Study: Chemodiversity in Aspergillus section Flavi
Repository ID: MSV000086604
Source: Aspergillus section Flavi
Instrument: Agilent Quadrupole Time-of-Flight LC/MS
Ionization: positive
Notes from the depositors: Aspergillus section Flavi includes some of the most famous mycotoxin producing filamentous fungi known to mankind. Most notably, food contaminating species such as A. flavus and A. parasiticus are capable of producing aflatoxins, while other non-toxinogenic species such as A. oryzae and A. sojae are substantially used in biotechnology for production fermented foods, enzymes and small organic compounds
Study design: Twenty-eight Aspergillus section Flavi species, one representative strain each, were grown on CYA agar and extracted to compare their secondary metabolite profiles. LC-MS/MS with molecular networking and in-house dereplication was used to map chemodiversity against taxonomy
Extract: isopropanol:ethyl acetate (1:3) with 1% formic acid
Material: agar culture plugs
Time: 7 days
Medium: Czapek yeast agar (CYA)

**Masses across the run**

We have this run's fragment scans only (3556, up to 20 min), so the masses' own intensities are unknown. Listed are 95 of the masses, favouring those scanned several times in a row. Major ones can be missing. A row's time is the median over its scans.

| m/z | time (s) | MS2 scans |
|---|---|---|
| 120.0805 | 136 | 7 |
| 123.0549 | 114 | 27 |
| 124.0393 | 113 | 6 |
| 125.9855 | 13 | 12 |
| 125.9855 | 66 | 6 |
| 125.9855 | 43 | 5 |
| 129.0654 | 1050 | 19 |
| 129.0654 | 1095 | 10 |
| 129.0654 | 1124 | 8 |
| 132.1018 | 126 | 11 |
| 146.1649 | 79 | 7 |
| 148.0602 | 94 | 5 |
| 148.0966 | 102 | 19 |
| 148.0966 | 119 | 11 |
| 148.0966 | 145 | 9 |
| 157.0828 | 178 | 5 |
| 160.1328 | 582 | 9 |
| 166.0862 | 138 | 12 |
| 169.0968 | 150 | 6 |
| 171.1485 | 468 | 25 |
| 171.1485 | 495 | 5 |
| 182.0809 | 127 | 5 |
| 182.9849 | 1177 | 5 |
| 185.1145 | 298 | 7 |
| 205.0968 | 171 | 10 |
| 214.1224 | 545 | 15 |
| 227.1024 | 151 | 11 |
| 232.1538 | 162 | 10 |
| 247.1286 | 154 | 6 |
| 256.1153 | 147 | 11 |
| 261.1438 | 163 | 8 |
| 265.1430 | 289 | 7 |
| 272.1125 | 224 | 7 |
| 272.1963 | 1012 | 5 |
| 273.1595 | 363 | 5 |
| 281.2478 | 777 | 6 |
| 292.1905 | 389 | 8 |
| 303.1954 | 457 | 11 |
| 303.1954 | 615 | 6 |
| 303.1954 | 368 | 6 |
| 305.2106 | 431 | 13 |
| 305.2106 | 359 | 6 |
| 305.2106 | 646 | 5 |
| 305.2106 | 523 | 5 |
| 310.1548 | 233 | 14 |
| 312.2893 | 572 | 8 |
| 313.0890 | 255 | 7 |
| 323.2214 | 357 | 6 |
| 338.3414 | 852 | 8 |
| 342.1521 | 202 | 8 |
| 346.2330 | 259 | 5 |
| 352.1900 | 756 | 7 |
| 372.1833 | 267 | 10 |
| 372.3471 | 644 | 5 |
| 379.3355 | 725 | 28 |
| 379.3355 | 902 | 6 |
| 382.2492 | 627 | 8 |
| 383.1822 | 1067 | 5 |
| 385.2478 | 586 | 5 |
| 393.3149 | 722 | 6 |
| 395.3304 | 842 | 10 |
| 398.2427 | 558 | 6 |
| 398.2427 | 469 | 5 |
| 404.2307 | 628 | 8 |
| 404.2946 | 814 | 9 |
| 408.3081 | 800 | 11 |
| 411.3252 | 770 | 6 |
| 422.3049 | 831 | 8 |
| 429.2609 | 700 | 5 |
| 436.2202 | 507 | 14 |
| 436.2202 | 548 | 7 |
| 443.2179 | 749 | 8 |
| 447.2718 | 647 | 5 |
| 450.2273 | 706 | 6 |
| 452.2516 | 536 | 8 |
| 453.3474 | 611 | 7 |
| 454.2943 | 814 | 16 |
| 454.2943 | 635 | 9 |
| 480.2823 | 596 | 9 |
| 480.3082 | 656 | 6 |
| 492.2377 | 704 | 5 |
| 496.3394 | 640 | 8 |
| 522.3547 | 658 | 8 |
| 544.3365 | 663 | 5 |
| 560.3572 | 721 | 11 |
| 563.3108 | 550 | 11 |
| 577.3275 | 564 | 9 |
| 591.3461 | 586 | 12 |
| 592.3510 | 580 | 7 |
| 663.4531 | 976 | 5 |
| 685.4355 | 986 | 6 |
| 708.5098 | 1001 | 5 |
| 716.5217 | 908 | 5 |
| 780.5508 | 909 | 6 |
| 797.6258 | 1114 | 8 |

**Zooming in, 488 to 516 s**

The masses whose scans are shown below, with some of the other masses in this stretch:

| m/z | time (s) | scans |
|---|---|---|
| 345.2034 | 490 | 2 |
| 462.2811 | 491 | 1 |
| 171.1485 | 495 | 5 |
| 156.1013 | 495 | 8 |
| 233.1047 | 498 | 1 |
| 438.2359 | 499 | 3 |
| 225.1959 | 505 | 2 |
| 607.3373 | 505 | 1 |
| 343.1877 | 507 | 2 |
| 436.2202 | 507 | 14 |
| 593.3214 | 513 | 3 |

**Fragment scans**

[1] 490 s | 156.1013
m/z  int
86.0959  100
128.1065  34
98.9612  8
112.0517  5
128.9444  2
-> Composition C8H14NO2+; not identified further. Estimated probability 0.99.
Ranked candidates: N-acetyl-l-leucine, CC(=O)NC(CC(C)C)C(=O)O as [M+H-H2O]+ 0.28; N-Acetyl-allo-isoleucine, CCC(C)C(NC(C)=O)C(=O)O as [M+H-H2O]+ 0.08; 2-methyl-4-(2-methylpropyl)-4H-1,3-oxazol-5-one, CC1=NC(CC(C)C)C(=O)O1 as [M+H]+ 0.05; 4-[(2S)-butan-2-yl]-2-methyl-4H-1,3-oxazol-5-one, CCC(C)C1N=C(C)OC1=O as [M+H]+ 0.05; 4-butyl-2-methyl-4H-1,3-oxazol-5-one, CCCCC1N=C(C)OC1=O as [M+H]+ 0.04; not listed 0.50
Peaks: 86.0959 C5H12N+ (loss of C3H2O2); 128.1065 C7H14NO+ (loss of CO)

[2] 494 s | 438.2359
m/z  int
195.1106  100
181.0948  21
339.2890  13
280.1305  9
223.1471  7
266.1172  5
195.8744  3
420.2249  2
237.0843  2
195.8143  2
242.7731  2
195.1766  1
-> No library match. Ranked ion formulas (unconfirmed): C23H33N3NaO4+, score 0.19.

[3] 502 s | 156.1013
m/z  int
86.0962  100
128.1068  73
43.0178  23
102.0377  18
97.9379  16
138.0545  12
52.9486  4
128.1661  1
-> Composition C8H14NO2+; not identified further. Estimated probability 0.95. Class: Carboxylic acids and derivatives.
Ranked candidates: N-acetyl-l-leucine, CC(=O)NC(CC(C)C)C(=O)O as [M+H-H2O]+ 0.27; N-Acetyl-allo-isoleucine, CCC(C)C(NC(C)=O)C(=O)O as [M+H-H2O]+ 0.13; 2-methyl-4-(2-methylpropyl)-4H-1,3-oxazol-5-one, CC1=NC(CC(C)C)C(=O)O1 as [M+H]+ 0.09; not listed 0.51
Peaks: 43.0178 C2H3O+ (loss of C6H11NO); 86.0962 C5H12N+ (loss of C3H2O2); 128.1068 C7H14NO+ (loss of CO)

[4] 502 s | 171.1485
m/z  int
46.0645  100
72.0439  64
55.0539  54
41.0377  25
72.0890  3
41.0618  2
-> Likely formula C9H18N2O ([M+H]+, ion C9H19N2O+). Estimated probability 0.99.
Ranked candidates for C9H18N2O [M+H]+: 3-Cyclohexyl-1,1-dimethylurea, CN(C)C(=O)NC1CCCCC1 0.28; not listed 0.72
Peaks: 41.0377 C3H5+ (loss of C6H14N2O); 46.0645 C2H8N+ (loss of C7H11NO); 55.0539 C4H7+ (loss of C5H12N2O); 72.0439 C3H6NO+ (loss of C6H13N)

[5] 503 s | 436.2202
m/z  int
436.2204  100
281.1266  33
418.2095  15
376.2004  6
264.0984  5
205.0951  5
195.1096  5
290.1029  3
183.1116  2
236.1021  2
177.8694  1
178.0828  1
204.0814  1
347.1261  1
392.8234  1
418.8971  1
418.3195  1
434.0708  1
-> Ion formula probably C23H31N3NaO4+. Estimated probability 0.75.
Peaks: 183.1116 C9H15N2O2+; 195.1096 C8H16N2NaO2+; 205.0951 C9H14N2NaO2+; 236.1021 C11H14N3O3+; 264.0984 C15H15NNaO2+ (loss of C8H16N2O2); 376.2004 C23H26N3O2+; 418.2095 C23H29N3NaO3+ (loss of H2O); 436.2204 C23H31N3NaO4+ precursor

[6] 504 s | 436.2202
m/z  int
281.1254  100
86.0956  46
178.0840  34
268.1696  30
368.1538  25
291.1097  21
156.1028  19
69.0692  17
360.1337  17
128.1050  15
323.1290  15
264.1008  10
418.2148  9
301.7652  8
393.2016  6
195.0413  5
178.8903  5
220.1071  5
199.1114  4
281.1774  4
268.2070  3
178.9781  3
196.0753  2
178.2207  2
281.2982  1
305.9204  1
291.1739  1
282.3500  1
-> Ion formula probably C23H31N3NaO4+. This scan alone may not settle the call. Estimated probability 0.73.
Peaks: 69.0692 C5H9+; 86.0956 C5H12N+; 178.0840 C8H13NNaO2+; 195.0413 C11H8NaO2+; 199.1114 C14H15O+; 220.1071 C11H14N3O2+; 264.1008 C17H14NO2+; 268.1696 C18H22NO+ (loss of C5H9N2NaO3); 281.1254 C15H18N2NaO2+ (loss of C8H13NO2); 291.1097 C16H16N2NaO2+ (loss of C7H15NO2)

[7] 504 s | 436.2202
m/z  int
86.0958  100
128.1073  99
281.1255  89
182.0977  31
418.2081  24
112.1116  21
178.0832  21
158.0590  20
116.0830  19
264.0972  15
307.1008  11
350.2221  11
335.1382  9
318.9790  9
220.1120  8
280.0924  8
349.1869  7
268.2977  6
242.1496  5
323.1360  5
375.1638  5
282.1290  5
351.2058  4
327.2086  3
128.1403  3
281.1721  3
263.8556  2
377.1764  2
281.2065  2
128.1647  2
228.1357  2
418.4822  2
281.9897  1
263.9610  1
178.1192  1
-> Ion formula probably C23H31N3NaO4+. This scan alone may not settle the call. Estimated probability 0.73.
Peaks: 86.0958 C5H12N+; 112.1116 C7H14N+; 128.1073 C7H14NO+; 158.0590 C10H8NO+; 178.0832 C8H13NNaO2+; 220.1120 C16H14N+; 242.1496 C11H20N3O3+ (loss of C12H11NaO); 264.0972 C12H14N3O4+ (loss of C11H17Na); 281.1255 C15H18N2NaO2+ (loss of C8H13NO2); 323.1360 C17H20N2NaO3+ (loss of C6H11NO); 335.1382 C20H19N2O3+; 349.1869 C20H26N2NaO2+ (loss of C3H5NO2); 350.2221 C22H28N3O+ (loss of CH3NaO3); 351.2058 C22H27N2O2+ (loss of CH4NNaO2); 418.2081 C23H29N3NaO3+ (loss of H2O)

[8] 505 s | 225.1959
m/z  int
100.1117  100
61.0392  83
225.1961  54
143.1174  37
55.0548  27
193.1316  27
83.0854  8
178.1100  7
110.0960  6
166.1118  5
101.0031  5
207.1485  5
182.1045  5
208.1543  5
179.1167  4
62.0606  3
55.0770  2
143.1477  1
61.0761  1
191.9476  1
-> Best structure, with high confidence: Dicyclohexylurea, O=C(NC1CCCCC1)NC1CCCCC1 (C13H24N2O, [M+H]+). Estimated probability 0.96. Class: Organic carbonic acids and derivatives.
Ranked candidates for C13H24N2O [M+H]+: Dicyclohexylurea, O=C(NC1CCCCC1)NC1CCCCC1 0.96; not listed 0.04
Peaks: 55.0548 C4H7+ (loss of C9H18N2O); 83.0854 C6H11+ (loss of C7H14N2O); 100.1117 C6H14N+ (loss of C7H11NO); 110.0960 C7H12N+ (loss of C6H13NO); 143.1174 C7H15N2O+ (loss of C6H10); 225.1961 C13H25N2O+ precursor

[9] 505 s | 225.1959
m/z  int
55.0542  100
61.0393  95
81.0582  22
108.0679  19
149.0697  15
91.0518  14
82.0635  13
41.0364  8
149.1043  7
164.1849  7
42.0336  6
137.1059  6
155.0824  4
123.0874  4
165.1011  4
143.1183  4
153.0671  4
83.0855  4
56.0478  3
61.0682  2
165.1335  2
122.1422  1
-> Likely Dicyclohexylurea, O=C(NC1CCCCC1)NC1CCCCC1 (C13H24N2O, [M+H]+). This scan alone may not settle the call. Estimated probability 0.81.
Ranked candidates for C13H24N2O [M+H]+: Dicyclohexylurea, O=C(NC1CCCCC1)NC1CCCCC1 0.81; not listed 0.19
Peaks: 42.0336 C2H4N+ (loss of C11H21NO); 55.0542 C4H7+ (loss of C9H18N2O); 108.0679 C6H8N2+•; 143.1183 C7H15N2O+ (loss of C6H10)

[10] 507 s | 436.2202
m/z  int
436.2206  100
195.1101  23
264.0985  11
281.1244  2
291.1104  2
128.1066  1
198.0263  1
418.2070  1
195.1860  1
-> Ion formula probably C23H31N3NaO4+. This scan alone may not settle the call. Estimated probability 0.73.
Peaks: 128.1066 C7H14NO+; 195.1101 C8H16N2NaO2+; 264.0985 C15H15NNaO2+ (loss of C8H16N2O2); 281.1244 C15H18N2NaO2+ (loss of C8H13NO2); 291.1104 C16H16N2NaO2+ (loss of C7H15NO2); 436.2206 C23H31N3NaO4+ precursor

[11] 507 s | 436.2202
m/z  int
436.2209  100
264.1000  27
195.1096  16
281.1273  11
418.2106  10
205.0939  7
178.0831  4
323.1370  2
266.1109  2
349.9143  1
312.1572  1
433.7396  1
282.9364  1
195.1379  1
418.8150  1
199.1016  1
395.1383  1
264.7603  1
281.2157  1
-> Ion formula probably C23H31N3NaO4+. This scan alone may not settle the call. Estimated probability 0.73.
Peaks: 178.0831 C8H13NNaO2+; 195.1096 C8H16N2NaO2+; 205.0939 C9H14N2NaO2+; 266.1109 C10H17N3NaO4+ (loss of C13H14); 281.1273 C17H17N2O2+ (loss of C6H14NNaO2); 312.1572 C17H23NNaO3+ (loss of C6H8N2O); 418.2106 C23H29N3NaO3+ (loss of H2O); 436.2209 C23H31N3NaO4+ precursor

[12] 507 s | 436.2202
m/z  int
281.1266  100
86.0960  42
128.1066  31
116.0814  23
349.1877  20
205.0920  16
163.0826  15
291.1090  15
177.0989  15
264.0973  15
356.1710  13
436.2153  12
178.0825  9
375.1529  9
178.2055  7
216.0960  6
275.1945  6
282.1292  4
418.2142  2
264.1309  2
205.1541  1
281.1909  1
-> Ion formula probably C23H31N3NaO4+. This scan alone may not settle the call. Estimated probability 0.73.
Peaks: 86.0960 C5H12N+; 116.0814 C4H10N3O+; 128.1066 C7H14NO+; 177.0989 C8H14N2NaO+; 264.0973 C12H14N3O4+ (loss of C11H17Na); 291.1090 C16H16N2NaO2+ (loss of C7H15NO2); 349.1877 C20H26N2NaO2+ (loss of C3H5NO2); 436.2153 C23H31N3NaO4+ precursor

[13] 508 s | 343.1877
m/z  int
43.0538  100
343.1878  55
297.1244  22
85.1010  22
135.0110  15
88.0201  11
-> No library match. Formula: undetermined. Low-mass fragments fit 85.1010 C6H13+, 43.0538 C3H7+.

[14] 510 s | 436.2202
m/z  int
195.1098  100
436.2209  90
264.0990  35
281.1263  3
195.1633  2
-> Ion formula probably C23H31N3NaO4+. This scan alone may not settle the call. Estimated probability 0.72.
Peaks: 195.1098 C8H16N2NaO2+; 264.0990 C15H15NNaO2+ (loss of C8H16N2O2); 436.2209 C23H31N3NaO4+ precursor

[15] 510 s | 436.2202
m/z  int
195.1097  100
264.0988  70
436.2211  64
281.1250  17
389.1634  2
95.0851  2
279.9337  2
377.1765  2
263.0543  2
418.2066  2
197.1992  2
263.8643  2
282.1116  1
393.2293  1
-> Ion formula probably C23H31N3NaO4+. This scan alone may not settle the call. Estimated probability 0.72.
Peaks: 195.1097 C8H16N2NaO2+; 264.0988 C15H15NNaO2+ (loss of C8H16N2O2); 281.1250 C15H18N2NaO2+ (loss of C8H13NO2); 436.2211 C23H31N3NaO4+ precursor

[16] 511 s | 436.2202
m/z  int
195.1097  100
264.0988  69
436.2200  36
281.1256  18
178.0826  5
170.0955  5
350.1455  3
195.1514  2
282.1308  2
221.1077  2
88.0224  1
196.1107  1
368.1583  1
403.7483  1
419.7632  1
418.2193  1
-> Ion formula probably C23H31N3NaO4+. This scan alone may not settle the call. Estimated probability 0.72.
Peaks: 170.0955 C12H12N+; 195.1097 C8H16N2NaO2+; 264.0988 C15H15NNaO2+ (loss of C8H16N2O2); 281.1256 C15H18N2NaO2+ (loss of C8H13NO2); 436.2200 C23H31N3NaO4+ precursor

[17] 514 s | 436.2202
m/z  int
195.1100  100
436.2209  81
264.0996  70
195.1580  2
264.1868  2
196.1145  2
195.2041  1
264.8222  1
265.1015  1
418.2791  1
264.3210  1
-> Ion formula probably C23H31N3NaO4+. This scan alone may not settle the call. Estimated probability 0.72.
Peaks: 195.1100 C8H16N2NaO2+; 264.0996 C15H15NNaO2+ (loss of C8H16N2O2); 436.2209 C23H31N3NaO4+ precursor

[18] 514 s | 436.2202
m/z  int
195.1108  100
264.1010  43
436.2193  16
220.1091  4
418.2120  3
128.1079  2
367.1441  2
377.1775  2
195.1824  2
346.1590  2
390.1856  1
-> Ion formula probably C23H31N3NaO4+. This scan alone may not settle the call. Estimated probability 0.73.
Peaks: 195.1108 C8H16N2NaO2+; 264.1010 C17H14NO2+; 436.2193 C23H31N3NaO4+ precursor

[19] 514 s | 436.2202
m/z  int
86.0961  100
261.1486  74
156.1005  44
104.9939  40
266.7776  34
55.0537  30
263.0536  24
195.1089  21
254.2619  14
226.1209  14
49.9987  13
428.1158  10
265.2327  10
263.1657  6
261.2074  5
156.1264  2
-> Ion formula probably C23H31N3NaO4+. This scan alone may not settle the call. Estimated probability 0.73.
Peaks: 55.0537 C4H7+; 86.0961 C5H12N+; 104.9939 C4H2NaO2+; 195.1089 C8H16N2NaO2+; 261.1486 C16H21O3+ (loss of C7H10N3NaO); 263.0536 C14H10NNaO3+•

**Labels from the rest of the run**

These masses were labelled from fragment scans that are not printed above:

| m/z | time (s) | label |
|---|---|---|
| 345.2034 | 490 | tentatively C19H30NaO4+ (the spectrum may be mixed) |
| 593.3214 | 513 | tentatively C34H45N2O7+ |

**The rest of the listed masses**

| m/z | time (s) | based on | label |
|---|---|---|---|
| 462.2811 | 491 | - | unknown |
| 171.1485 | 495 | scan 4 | probably C9H18N2O [M+H]+ |
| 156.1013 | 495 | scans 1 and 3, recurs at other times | C8H14NO2+ (perhaps background, or a peak's tail) |
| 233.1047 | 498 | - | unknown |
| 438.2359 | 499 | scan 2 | unknown |
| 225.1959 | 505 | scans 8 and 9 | Dicyclohexylurea, C13H24N2O [M+H]+, usually a lab contaminant |
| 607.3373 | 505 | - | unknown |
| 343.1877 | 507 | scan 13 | unknown |
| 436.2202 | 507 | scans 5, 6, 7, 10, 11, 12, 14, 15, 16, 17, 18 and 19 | tentatively C23H31N3NaO4+ |